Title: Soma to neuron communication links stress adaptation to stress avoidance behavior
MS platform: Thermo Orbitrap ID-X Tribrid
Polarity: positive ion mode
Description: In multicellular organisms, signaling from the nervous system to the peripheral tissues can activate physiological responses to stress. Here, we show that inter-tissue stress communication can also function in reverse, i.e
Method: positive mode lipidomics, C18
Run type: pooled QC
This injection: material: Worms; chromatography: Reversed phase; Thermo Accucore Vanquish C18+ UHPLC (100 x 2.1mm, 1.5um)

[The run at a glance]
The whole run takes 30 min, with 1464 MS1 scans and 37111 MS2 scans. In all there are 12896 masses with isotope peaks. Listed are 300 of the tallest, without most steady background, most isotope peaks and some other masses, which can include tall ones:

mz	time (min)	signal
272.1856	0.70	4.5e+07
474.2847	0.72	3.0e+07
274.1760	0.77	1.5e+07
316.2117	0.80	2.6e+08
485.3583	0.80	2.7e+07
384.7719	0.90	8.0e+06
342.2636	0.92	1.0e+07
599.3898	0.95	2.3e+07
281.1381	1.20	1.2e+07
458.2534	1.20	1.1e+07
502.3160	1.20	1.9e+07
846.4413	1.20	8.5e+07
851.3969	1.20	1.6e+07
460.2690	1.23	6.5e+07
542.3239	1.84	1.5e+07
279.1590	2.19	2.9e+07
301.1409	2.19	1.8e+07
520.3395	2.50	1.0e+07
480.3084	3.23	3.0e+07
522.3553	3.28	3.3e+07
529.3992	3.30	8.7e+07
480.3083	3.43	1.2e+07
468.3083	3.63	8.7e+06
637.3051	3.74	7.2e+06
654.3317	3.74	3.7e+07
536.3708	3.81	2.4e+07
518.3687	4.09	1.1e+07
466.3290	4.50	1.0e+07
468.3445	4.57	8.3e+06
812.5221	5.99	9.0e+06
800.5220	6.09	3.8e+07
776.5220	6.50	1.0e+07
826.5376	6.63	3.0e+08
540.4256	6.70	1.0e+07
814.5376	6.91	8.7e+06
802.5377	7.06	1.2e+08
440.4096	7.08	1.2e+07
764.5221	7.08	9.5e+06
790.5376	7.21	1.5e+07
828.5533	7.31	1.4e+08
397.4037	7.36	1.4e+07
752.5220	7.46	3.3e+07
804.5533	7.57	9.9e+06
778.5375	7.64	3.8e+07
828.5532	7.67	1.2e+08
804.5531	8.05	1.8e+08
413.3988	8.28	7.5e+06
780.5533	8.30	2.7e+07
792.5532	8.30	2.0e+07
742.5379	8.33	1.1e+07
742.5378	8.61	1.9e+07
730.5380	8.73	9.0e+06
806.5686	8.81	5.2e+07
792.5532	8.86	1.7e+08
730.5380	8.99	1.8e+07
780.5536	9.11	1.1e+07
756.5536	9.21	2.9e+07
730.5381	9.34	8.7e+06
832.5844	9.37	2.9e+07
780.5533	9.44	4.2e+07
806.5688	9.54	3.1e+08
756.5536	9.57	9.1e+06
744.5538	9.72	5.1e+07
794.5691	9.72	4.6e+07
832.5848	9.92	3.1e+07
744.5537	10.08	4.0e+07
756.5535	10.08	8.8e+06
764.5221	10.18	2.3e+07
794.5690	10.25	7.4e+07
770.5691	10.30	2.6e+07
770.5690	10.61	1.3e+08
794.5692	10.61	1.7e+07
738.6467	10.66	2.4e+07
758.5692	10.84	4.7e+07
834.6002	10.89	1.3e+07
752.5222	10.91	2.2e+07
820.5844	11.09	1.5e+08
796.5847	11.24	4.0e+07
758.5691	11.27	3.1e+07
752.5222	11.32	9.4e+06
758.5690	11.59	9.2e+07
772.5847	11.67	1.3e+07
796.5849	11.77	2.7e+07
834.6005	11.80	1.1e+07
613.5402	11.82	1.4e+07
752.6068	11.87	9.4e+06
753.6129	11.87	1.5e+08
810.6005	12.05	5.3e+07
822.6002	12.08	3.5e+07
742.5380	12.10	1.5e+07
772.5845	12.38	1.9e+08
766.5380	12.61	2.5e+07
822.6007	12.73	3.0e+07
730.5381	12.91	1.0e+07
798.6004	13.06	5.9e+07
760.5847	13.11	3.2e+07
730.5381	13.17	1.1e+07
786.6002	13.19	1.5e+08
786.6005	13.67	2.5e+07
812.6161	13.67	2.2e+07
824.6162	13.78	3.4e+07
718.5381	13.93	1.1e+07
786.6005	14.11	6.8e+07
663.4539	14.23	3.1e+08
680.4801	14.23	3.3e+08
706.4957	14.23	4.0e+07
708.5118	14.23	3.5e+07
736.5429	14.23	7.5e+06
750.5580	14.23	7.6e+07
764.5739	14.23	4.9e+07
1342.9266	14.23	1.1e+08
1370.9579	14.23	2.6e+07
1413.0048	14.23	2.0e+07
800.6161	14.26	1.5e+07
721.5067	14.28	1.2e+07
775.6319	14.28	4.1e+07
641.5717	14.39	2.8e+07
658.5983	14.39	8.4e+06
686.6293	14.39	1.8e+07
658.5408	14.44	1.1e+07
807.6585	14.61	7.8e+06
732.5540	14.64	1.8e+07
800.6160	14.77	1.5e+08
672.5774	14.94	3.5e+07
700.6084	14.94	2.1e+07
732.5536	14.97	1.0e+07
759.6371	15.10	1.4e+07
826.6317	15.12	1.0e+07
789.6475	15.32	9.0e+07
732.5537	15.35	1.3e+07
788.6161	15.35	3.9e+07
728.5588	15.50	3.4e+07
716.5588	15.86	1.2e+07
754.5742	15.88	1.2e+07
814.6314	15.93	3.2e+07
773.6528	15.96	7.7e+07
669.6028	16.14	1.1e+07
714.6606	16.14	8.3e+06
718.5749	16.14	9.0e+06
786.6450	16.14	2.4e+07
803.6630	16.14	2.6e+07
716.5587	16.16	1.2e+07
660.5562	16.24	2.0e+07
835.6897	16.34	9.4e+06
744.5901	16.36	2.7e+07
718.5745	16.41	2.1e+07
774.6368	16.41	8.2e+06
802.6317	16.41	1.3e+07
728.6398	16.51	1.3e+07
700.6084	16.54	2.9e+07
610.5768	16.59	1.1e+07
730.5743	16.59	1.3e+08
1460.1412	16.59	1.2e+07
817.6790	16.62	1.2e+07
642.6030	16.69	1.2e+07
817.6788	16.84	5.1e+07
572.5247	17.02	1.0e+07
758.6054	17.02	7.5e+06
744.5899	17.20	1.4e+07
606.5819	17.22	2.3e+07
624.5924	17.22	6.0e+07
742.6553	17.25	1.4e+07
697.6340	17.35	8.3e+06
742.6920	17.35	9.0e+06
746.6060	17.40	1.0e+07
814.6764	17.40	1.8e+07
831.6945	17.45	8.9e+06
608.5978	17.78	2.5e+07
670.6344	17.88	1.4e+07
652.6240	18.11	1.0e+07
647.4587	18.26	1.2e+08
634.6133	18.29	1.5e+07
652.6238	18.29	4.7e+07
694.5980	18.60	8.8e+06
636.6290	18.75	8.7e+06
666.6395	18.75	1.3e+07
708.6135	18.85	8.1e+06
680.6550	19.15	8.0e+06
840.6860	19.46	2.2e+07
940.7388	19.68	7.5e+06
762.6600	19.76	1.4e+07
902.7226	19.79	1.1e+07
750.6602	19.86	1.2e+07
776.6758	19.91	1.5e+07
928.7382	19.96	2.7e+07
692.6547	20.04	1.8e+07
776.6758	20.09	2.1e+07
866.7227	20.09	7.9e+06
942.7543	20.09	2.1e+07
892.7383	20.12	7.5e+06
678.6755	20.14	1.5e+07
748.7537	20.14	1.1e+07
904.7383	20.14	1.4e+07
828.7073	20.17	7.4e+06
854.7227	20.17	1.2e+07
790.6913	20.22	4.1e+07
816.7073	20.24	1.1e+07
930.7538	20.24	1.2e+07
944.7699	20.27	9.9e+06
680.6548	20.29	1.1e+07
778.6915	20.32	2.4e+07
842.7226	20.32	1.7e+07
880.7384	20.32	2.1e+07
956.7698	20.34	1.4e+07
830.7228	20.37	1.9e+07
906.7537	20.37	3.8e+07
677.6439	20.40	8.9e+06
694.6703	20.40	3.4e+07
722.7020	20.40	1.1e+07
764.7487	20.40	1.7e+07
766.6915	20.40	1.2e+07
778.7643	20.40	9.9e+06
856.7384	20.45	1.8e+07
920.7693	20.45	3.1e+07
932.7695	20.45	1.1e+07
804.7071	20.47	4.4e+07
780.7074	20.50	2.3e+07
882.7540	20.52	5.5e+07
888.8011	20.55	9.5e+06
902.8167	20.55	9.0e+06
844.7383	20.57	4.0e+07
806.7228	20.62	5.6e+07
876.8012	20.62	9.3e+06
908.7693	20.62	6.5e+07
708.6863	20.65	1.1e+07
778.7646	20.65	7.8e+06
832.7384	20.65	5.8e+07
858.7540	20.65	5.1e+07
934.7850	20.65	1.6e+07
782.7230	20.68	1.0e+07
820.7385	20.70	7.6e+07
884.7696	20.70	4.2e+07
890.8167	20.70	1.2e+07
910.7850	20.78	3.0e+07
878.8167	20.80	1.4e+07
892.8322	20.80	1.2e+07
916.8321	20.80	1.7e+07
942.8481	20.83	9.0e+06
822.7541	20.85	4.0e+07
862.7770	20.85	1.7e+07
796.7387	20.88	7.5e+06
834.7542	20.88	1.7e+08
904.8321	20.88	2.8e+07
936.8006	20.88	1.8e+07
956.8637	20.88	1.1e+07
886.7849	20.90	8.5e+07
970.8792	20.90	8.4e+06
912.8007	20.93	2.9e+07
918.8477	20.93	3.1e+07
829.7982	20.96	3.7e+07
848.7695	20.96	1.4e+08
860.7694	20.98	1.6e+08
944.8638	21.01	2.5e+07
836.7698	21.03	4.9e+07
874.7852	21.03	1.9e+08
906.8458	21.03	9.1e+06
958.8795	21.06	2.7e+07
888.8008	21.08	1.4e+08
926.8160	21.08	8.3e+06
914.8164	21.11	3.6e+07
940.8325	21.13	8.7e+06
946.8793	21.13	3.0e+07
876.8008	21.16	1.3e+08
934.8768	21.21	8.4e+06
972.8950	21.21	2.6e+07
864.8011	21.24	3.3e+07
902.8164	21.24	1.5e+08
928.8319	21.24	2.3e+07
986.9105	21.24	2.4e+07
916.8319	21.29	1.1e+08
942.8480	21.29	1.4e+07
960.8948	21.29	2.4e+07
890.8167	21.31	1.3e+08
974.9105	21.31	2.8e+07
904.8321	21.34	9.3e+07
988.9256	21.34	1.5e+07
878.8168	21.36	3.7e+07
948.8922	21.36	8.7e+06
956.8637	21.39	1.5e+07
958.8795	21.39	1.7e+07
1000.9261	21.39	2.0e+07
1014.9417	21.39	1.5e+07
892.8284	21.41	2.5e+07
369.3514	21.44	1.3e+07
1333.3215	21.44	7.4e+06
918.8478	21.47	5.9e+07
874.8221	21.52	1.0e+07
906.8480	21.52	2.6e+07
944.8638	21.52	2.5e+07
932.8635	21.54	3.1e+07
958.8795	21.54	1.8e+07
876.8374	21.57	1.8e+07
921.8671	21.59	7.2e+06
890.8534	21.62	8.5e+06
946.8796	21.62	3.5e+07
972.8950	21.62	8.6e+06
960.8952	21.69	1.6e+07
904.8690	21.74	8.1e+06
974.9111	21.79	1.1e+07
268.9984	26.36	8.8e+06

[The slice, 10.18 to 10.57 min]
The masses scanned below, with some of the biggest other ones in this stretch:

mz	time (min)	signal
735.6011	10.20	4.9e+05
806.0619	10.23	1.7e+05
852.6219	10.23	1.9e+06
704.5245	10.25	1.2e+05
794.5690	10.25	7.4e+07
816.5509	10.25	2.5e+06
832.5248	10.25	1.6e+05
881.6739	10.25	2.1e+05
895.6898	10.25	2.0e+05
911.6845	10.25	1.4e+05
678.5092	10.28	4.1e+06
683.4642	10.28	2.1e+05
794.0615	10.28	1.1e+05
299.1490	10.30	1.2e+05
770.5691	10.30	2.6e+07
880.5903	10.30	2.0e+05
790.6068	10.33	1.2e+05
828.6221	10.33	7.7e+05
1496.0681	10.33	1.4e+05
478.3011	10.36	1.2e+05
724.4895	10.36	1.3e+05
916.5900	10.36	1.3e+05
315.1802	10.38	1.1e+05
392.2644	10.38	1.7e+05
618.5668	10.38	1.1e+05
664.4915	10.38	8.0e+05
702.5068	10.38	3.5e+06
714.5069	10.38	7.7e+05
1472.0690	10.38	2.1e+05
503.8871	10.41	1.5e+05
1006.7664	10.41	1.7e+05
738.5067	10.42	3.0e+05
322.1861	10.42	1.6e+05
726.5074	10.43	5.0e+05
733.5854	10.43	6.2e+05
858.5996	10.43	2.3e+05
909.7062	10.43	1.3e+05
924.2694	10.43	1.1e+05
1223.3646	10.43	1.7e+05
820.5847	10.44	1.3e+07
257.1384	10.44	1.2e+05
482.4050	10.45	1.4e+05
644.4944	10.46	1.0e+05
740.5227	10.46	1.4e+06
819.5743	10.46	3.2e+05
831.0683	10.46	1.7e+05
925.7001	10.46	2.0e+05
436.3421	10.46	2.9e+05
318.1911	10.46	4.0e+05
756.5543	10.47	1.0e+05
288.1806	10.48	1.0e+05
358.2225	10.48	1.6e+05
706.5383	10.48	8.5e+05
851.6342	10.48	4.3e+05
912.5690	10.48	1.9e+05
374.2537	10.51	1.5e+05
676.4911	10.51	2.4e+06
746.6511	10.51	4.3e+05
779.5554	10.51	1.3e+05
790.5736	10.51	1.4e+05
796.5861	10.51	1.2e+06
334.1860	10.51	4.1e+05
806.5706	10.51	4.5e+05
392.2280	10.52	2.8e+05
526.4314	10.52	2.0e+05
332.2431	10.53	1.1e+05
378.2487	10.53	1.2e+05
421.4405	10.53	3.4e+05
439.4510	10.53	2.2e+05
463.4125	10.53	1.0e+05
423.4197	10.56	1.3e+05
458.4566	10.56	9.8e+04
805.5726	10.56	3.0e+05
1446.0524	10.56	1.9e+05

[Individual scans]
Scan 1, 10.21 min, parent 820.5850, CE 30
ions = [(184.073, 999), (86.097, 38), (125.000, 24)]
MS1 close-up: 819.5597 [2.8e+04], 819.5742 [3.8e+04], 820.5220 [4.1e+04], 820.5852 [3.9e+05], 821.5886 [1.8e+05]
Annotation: Ion formula C47H83NO8P+; adduct and structure open. Likely class: Glycerophospholipids.
Peak formulas, by exact mass:
  m/z 184.073 C5H15NO4P+

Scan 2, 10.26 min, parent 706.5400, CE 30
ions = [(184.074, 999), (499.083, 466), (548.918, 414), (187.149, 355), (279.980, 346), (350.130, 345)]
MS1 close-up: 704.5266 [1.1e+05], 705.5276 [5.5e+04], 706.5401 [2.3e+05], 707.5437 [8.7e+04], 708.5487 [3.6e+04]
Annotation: [M+H]+ of PC 30:0, C38H76NO8P (rule-based lipid annotation).
Peak formulas, by exact mass:
  m/z 187.149 C14H19+

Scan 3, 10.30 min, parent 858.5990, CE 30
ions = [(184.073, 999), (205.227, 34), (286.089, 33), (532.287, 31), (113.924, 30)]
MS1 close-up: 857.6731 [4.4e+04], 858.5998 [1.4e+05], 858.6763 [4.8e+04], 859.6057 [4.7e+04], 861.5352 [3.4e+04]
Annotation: Lipid: PC 42:8 (C50H84NO8P, [M+H]+).
Peak formulas, by exact mass:
  m/z 184.073 C5H15NO4P+

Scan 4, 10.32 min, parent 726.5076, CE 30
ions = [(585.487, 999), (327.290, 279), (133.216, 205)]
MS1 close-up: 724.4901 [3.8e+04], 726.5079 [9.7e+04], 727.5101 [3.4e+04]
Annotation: Ion formula C40H73NO8P+; adduct and structure open. Likely class: Glycerophospholipids. This scan alone may not settle the call.
Peak formulas, by exact mass:
  m/z 585.487 C38H65O4+
  m/z 327.290 C20H39O3+

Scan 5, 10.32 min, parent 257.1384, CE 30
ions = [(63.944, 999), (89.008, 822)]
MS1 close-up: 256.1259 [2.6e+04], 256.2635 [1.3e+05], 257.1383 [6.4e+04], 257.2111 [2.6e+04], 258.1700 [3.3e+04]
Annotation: Best ion formula, uncertain: C13H21O5+. This ion alone may not settle the call.

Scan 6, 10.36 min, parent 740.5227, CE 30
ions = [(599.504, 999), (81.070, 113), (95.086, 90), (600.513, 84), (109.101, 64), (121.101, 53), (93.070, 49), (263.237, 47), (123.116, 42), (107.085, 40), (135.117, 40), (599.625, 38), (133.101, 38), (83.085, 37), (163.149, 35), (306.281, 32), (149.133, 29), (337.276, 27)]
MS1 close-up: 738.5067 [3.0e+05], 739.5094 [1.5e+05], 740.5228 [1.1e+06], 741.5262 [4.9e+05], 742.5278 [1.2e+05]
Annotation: Lipid: PE 36:4 (C41H74NO8P, [M+H]+).
Peak formulas, by exact mass:
  m/z 599.504 C39H67O4+
  m/z 263.237 C18H31O+
  m/z 135.117 C10H15+
  m/z 123.116 C9H15+
  m/z 121.101 C9H13+
  m/z 109.101 C8H13+
  m/z 107.085 C8H11+
  m/z 95.086 C7H11+
  m/z 93.070 C7H9+
  m/z 81.070 C6H9+

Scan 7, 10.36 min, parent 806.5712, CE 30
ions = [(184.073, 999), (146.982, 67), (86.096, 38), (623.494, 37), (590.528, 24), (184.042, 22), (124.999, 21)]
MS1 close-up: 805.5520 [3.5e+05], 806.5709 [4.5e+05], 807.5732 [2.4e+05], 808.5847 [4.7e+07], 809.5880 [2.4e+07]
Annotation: C46H81NO8P+; most likely C46H80NO8P as [M+H]+. No structure assigned. Likely class: Glycerophospholipids.
Peak formulas, by exact mass:
  m/z 184.073 C5H15NO4P+

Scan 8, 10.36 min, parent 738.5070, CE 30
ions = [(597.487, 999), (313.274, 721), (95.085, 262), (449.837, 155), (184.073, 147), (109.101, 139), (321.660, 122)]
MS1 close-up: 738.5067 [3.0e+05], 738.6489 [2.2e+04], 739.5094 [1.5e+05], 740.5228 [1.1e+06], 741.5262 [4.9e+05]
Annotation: Ion formula C41H73NO8P+; adduct and structure open. Likely class: Glycerophospholipids.
Peak formulas, by exact mass:
  m/z 597.487 C39H65O4+
  m/z 184.073 C5H15NO4P+
  m/z 109.101 C8H13+
  m/z 95.085 C7H11+

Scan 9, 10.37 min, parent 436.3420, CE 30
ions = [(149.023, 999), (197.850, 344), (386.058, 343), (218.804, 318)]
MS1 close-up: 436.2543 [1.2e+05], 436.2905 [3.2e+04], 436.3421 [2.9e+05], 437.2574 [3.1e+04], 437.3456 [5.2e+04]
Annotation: Best ion formula, uncertain: C26H46NO4+. Much of the strong signal is not assigned to this ion.

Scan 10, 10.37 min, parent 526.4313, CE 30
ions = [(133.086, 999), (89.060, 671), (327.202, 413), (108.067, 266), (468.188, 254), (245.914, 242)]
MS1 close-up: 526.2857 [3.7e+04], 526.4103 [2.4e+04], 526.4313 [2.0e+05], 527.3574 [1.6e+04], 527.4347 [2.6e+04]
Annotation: C27H60NO8+; most likely C27H56O8 as [M+NH4]+. No structure assigned. Likely class: Organooxygen compounds.
Chance of each structure for C27H56O8 [M+NH4]+:
  CCCCCCCCCCCCCOCCOCCOCCOCCOCCOCCOCCO (0.18)
  CC(C)CCCCCCCCCCOCCOCCOCCOCCOCCOCCOCCO (0.04)
  CCCCCCCCCCCC(C)OCCOCCOCCOCCOCCOCCOCCO (in silico) (0.03)
  none of these (0.75)

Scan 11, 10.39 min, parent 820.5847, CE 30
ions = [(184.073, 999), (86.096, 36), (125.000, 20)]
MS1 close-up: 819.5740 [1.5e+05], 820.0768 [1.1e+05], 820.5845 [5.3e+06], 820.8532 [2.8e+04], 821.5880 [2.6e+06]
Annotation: C47H83NO8P+; most likely C47H82NO8P as [M+H]+. No structure assigned. Likely class: Glycerophospholipids.
Peak formulas, by exact mass:
  m/z 184.073 C5H15NO4P+

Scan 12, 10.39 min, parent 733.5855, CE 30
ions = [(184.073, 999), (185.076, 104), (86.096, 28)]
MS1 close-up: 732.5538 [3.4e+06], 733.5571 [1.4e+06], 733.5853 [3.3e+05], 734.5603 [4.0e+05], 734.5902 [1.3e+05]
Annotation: A weak lead: SM 35:1;O3, C40H81N2O7P, [M+H]+. The spectrum may be mixed.
Peak formulas, by exact mass:
  m/z 184.073 C5H15NO4P+

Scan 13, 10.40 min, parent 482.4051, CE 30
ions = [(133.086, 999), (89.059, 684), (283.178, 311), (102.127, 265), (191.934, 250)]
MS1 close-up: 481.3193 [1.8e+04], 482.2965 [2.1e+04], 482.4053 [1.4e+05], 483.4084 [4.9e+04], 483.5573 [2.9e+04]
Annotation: Ion formula C25H56NO7+; adduct and structure open. Likely class: Organooxygen compounds. This scan alone may not settle the call.

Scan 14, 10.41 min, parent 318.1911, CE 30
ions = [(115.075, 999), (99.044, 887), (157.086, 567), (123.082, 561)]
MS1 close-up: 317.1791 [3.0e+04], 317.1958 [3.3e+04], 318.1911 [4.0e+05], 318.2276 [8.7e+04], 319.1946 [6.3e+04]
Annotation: Best ion formula, uncertain: C15H28NO6+.
Peak formulas, by exact mass:
  m/z 157.086 C8H13O3+
  m/z 115.075 C6H11O2+
  m/z 99.044 C5H7O2+

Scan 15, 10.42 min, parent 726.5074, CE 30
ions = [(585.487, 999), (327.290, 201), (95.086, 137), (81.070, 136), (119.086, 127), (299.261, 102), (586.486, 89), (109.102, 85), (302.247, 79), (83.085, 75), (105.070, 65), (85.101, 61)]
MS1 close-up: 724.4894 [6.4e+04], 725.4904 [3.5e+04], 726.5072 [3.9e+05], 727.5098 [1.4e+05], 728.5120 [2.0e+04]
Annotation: Fragments are those of a phosphatidylethanolamine. Mass fits PE 35:4, C40H72NO8P, as [M+H]+.
Peak formulas, by exact mass:
  m/z 585.487 C38H65O4+
  m/z 327.290 C20H39O3+
  m/z 302.247 C20H32NO+
  m/z 299.261 C21H33N+•
  m/z 119.086 C9H11+
  m/z 109.102 C8H13+
  m/z 105.070 C8H9+
  m/z 95.086 C7H11+
  m/z 85.101 C6H13+
  m/z 83.085 C6H11+
  m/z 81.070 C6H9+

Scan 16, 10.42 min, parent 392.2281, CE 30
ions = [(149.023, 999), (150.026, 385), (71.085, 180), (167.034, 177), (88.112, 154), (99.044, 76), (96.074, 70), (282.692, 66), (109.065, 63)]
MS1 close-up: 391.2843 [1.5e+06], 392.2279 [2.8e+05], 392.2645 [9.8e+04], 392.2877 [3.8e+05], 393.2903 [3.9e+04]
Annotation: [M+NH4]+ of C18H30O8; a weak lead is CCC=CCC1C(CC(=O)O)CCC1OC1OC(CO)C(O)C(O)C1O or something close to it. This spectrum alone may not be enough to confirm it. The spectrum may be mixed.
Peak formulas, by exact mass:
  m/z 167.034 C8H7O4+
  m/z 149.023 C8H5O3+
  m/z 109.065 C7H9O+
  m/z 99.044 C5H7O2+
  m/z 71.085 C5H11+
Chance of each structure for C18H30O8 [M+NH4]+:
  CCC=CCC1C(CC(=O)O)CCC1OC1OC(CO)C(O)C(O)C1O (0.27)
  CCC=CCC1CCC(OC2OC(CO)C(O)C(O)C2O)C1CC(=O)O (0.04)
  none of these (0.69)

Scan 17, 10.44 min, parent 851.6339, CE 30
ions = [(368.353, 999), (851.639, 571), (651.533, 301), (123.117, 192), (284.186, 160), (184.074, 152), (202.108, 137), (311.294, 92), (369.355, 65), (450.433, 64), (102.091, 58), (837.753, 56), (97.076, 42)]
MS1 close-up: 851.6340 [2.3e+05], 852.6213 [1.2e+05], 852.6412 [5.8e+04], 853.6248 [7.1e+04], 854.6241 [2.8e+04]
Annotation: Small ions: 123.117 C9H15+, 102.091 C5H12NO+. No formula scored well. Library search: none.

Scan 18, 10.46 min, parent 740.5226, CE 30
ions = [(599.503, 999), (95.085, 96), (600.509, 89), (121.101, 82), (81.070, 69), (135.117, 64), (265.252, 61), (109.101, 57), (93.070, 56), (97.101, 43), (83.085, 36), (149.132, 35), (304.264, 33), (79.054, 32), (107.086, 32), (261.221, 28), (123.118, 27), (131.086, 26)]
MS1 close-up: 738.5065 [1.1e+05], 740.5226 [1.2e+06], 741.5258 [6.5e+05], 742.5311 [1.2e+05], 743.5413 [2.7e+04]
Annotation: phosphatidylethanolamine; PE 36:4; C41H74NO8P; [M+H]+.
Peak formulas, by exact mass:
  m/z 599.503 C39H67O4+
  m/z 265.252 C18H33O+
  m/z 135.117 C10H15+
  m/z 121.101 C9H13+
  m/z 109.101 C8H13+
  m/z 97.101 C7H13+
  m/z 95.085 C7H11+
  m/z 93.070 C7H9+
  m/z 81.070 C6H9+

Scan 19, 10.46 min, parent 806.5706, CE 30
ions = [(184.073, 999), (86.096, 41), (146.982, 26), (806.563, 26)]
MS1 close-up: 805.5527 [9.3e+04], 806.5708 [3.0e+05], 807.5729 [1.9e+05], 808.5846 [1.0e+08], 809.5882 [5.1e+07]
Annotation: Probably PC 38:6, C46H80NO8P, as [M+H]+.
Peak formulas, by exact mass:
  m/z 806.563 precursor
  m/z 184.073 C5H15NO4P+
  m/z 86.096 C5H12N+

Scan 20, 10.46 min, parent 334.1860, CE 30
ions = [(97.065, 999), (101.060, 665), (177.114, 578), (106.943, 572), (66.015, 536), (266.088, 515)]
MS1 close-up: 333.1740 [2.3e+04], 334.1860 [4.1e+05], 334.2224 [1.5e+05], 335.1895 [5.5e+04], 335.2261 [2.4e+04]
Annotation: Ion formula C15H28NO7+; adduct and structure open. This scan alone may not settle the call.
Peak formulas, by exact mass:
  m/z 177.114 C11H15NO+•
  m/z 101.060 C5H9O2+
  m/z 97.065 C6H9O+

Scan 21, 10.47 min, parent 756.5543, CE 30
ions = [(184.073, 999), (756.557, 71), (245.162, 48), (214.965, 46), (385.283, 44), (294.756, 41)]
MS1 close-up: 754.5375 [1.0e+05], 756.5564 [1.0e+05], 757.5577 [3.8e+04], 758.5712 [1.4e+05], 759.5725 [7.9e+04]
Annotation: PC 34:3, C42H78NO8P, [M+H]+; phosphatidylcholine by its class-specific fragments. Sum composition; the individual chains are not resolved.
Peak formulas, by exact mass:
  m/z 756.557 precursor
  m/z 184.073 C5H15NO4P+

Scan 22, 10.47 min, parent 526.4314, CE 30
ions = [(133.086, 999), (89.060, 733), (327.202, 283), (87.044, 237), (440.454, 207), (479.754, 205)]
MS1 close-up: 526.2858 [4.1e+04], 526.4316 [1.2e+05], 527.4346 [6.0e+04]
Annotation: C27H60NO8+; most likely C27H56O8 as [M+NH4]+. No structure assigned. Likely class: Organooxygen compounds.
Peak formulas, by exact mass:
  m/z 87.044 C4H7O2+
Chance of each structure for C27H56O8 [M+NH4]+:
  CCCCCCCCCCCCCOCCOCCOCCOCCOCCOCCOCCO (0.19)
  CCCCCCCCCCCC(C)OCCOCCOCCOCCOCCOCCOCCO (in silico) (0.10)
  none of these (0.71)

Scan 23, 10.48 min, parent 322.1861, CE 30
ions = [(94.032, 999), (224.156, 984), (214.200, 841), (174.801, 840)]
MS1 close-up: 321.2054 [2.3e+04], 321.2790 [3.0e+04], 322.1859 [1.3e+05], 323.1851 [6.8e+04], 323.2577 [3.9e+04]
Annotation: Ion formula C14H28NO7+; adduct and structure open. This scan alone may not settle the call. Much of the strong signal is not assigned to this ion.

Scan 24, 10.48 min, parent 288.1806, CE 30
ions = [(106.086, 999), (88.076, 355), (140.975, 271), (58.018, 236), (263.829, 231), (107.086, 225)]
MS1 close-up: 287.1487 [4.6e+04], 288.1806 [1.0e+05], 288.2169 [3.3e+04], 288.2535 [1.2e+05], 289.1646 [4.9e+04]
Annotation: Ion formula C14H26NO5+; adduct and structure open. This scan alone may not settle the call. The spectrum may be mixed.
Peak formulas, by exact mass:
  m/z 107.086 C8H11+
  m/z 106.086 C4H12NO2+
  m/z 88.076 C4H10NO+

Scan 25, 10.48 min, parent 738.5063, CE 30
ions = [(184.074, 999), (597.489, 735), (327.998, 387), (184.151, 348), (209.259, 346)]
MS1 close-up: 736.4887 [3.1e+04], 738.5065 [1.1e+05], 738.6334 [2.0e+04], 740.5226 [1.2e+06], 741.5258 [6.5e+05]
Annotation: Best ion formula, uncertain: C41H73NO8P+.

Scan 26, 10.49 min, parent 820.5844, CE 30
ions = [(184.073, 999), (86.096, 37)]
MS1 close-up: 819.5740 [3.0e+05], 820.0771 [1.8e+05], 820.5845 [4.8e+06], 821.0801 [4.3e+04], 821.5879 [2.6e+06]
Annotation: C47H83NO8P+; most likely C47H82NO8P as [M+H]+. No structure assigned. Likely class: Glycerophospholipids.
Peak formulas, by exact mass:
  m/z 184.073 C5H15NO4P+

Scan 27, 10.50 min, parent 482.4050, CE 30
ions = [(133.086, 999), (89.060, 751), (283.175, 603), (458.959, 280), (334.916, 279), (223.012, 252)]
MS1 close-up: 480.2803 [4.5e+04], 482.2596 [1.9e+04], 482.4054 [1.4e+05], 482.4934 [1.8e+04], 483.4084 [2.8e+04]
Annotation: C25H56NO7+; most likely C25H52O7 as [M+NH4]+. No structure assigned. Likely class: Organooxygen compounds.
Peak formulas, by exact mass:
  m/z 283.175 C12H27O7+

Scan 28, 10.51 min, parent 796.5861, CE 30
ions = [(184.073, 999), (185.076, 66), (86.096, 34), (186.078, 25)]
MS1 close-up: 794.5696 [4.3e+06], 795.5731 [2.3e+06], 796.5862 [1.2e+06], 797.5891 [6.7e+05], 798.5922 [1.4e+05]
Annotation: Ion formula C45H83NO8P+; adduct and structure open. Likely class: Glycerophospholipids.
Peak formulas, by exact mass:
  m/z 184.073 C5H15NO4P+

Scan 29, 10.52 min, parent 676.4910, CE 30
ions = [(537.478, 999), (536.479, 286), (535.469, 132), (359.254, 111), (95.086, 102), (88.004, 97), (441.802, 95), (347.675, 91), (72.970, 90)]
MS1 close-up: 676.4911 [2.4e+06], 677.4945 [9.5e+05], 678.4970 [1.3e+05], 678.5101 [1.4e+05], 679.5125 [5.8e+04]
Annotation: [M+H]+ of PE 31:1, C36H70NO8P.
Peak formulas, by exact mass:
  m/z 536.479 C30H67NO4P+
  m/z 95.086 C7H11+

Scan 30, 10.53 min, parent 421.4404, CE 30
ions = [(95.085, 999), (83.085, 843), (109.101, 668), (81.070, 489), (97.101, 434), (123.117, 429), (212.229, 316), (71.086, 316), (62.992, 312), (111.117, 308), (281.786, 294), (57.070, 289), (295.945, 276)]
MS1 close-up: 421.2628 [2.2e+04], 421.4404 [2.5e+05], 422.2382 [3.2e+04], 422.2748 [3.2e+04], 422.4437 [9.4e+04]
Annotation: Ion formula C29H57O+; adduct and structure open.
Peak formulas, by exact mass:
  m/z 123.117 C9H15+
  m/z 111.117 C8H15+
  m/z 109.101 C8H13+
  m/z 97.101 C7H13+
  m/z 95.085 C7H11+
  m/z 83.085 C6H11+
  m/z 81.070 C6H9+
  m/z 71.086 C5H11+
  m/z 57.070 C4H9+
Chance of each structure for C29H56O [M+H]+:
  nonacosa-20,23-dien-11-ol, CCCCCC=CCC=CCCCCCCCCC(O)CCCCCCCCCC (0.20)
  nonacosa-20,23-dien-10-ol, CCCCCC=CCC=CCCCCCCCCCC(O)CCCCCCCCC (0.15)
  cyclononacosanone, O=C1CCCCCCCCCCCCCCCCCCCCCCCCCCCC1 (0.04)
  none of these (0.61)

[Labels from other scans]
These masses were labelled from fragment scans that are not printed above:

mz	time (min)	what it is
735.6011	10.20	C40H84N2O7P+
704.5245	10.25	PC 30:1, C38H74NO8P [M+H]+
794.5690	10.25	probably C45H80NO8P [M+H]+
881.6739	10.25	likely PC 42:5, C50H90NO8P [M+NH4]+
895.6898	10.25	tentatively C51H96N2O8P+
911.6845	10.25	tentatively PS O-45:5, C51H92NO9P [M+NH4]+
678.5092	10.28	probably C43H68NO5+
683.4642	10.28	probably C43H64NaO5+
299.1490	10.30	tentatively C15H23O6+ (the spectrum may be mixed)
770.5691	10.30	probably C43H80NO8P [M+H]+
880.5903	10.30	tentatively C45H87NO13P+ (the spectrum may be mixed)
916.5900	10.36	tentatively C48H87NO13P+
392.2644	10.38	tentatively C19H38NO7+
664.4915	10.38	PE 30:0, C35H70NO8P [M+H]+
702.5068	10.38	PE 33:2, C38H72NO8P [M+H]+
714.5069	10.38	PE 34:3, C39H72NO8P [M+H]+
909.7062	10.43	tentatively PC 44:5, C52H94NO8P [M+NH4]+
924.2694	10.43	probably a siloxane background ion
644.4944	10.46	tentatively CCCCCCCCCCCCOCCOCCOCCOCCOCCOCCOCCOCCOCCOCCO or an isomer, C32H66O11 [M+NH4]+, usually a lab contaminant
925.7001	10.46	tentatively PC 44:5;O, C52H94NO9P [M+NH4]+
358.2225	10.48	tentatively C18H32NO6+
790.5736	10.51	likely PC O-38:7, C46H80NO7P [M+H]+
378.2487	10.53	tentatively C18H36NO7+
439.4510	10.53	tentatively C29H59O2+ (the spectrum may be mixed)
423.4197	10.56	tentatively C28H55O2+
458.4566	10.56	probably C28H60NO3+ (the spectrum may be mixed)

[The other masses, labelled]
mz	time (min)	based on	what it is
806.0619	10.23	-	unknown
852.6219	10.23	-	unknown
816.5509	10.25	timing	probably [M+Na]+ of the molecule that gives 794.5690 (C45H80NO8P)
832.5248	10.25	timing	probably [M+K]+ of the molecule that gives 794.5690 (C45H80NO8P)
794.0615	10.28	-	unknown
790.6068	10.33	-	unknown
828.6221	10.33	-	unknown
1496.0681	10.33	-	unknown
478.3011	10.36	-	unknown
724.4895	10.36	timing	probably [M+Na]+ of the molecule that gives 702.5068 (PE 33:2)
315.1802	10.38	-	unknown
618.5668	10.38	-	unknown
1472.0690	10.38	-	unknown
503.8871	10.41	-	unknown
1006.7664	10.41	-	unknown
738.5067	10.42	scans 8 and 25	C41H73NO8P+
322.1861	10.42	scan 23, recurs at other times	probably C14H28NO7+ (the spectrum may be mixed) (perhaps background, or a peak's tail)
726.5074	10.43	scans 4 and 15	PE 35:4, C40H72NO8P [M+H]+
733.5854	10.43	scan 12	tentatively SM 35:1;O3, C40H81N2O7P [M+H]+ (the spectrum may be mixed)
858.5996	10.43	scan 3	PC 42:8, C50H84NO8P [M+H]+
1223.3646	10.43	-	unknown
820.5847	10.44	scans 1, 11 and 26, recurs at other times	probably C47H82NO8P [M+H]+ (perhaps background, or a peak's tail)
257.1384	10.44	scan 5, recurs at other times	tentatively C13H21O5+ (perhaps background, or a peak's tail)
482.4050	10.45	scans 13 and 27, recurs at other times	probably C25H52O7 [M+NH4]+ (perhaps background, or a peak's tail)
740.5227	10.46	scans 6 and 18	PE 36:4, C41H74NO8P [M+H]+
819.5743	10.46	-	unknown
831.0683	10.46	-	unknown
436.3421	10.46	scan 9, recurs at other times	tentatively C26H46NO4+ (the spectrum may be mixed) (perhaps background, or a peak's tail)
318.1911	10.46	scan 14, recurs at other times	tentatively C15H28NO6+ (perhaps background, or a peak's tail)
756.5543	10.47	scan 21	PC 34:3, C42H78NO8P [M+H]+
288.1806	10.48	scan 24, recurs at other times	probably C14H26NO5+ (the spectrum may be mixed) (perhaps background, or a peak's tail)
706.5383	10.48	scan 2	PC 30:0, C38H76NO8P [M+H]+
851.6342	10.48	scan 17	unknown
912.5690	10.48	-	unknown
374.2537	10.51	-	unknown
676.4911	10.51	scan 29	PE 31:1, C36H70NO8P [M+H]+
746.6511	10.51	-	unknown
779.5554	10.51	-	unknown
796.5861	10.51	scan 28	C45H83NO8P+
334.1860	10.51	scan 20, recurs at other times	probably C15H28NO7+ (perhaps background, or a peak's tail)
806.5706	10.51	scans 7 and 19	likely PC 38:6, C46H80NO8P [M+H]+
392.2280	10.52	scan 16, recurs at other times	tentatively CCC=CCC1C(CC(=O)O)CCC1OC1OC(CO)C(O)C(O)C1O or an isomer, C18H30O8 [M+NH4]+ (the spectrum may be mixed) (perhaps background, or a peak's tail)
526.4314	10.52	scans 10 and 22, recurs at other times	probably C27H56O8 [M+NH4]+ (perhaps background, or a peak's tail)
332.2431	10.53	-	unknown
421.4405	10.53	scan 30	C29H57O+
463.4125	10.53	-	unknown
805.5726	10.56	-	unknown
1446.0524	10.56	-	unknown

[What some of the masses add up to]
- At 10.25 min, 3 masses probably come from one molecule, C45H80NO8P: 794.5690 [M+H]+, 816.5509 [M+Na]+ and 832.5248 [M+K]+.
- At 10.38 min, 2 masses probably come from one molecule, PE 33:2 (C38H72NO8P): 702.5068 [M+H]+ and 724.4895 [M+Na]+.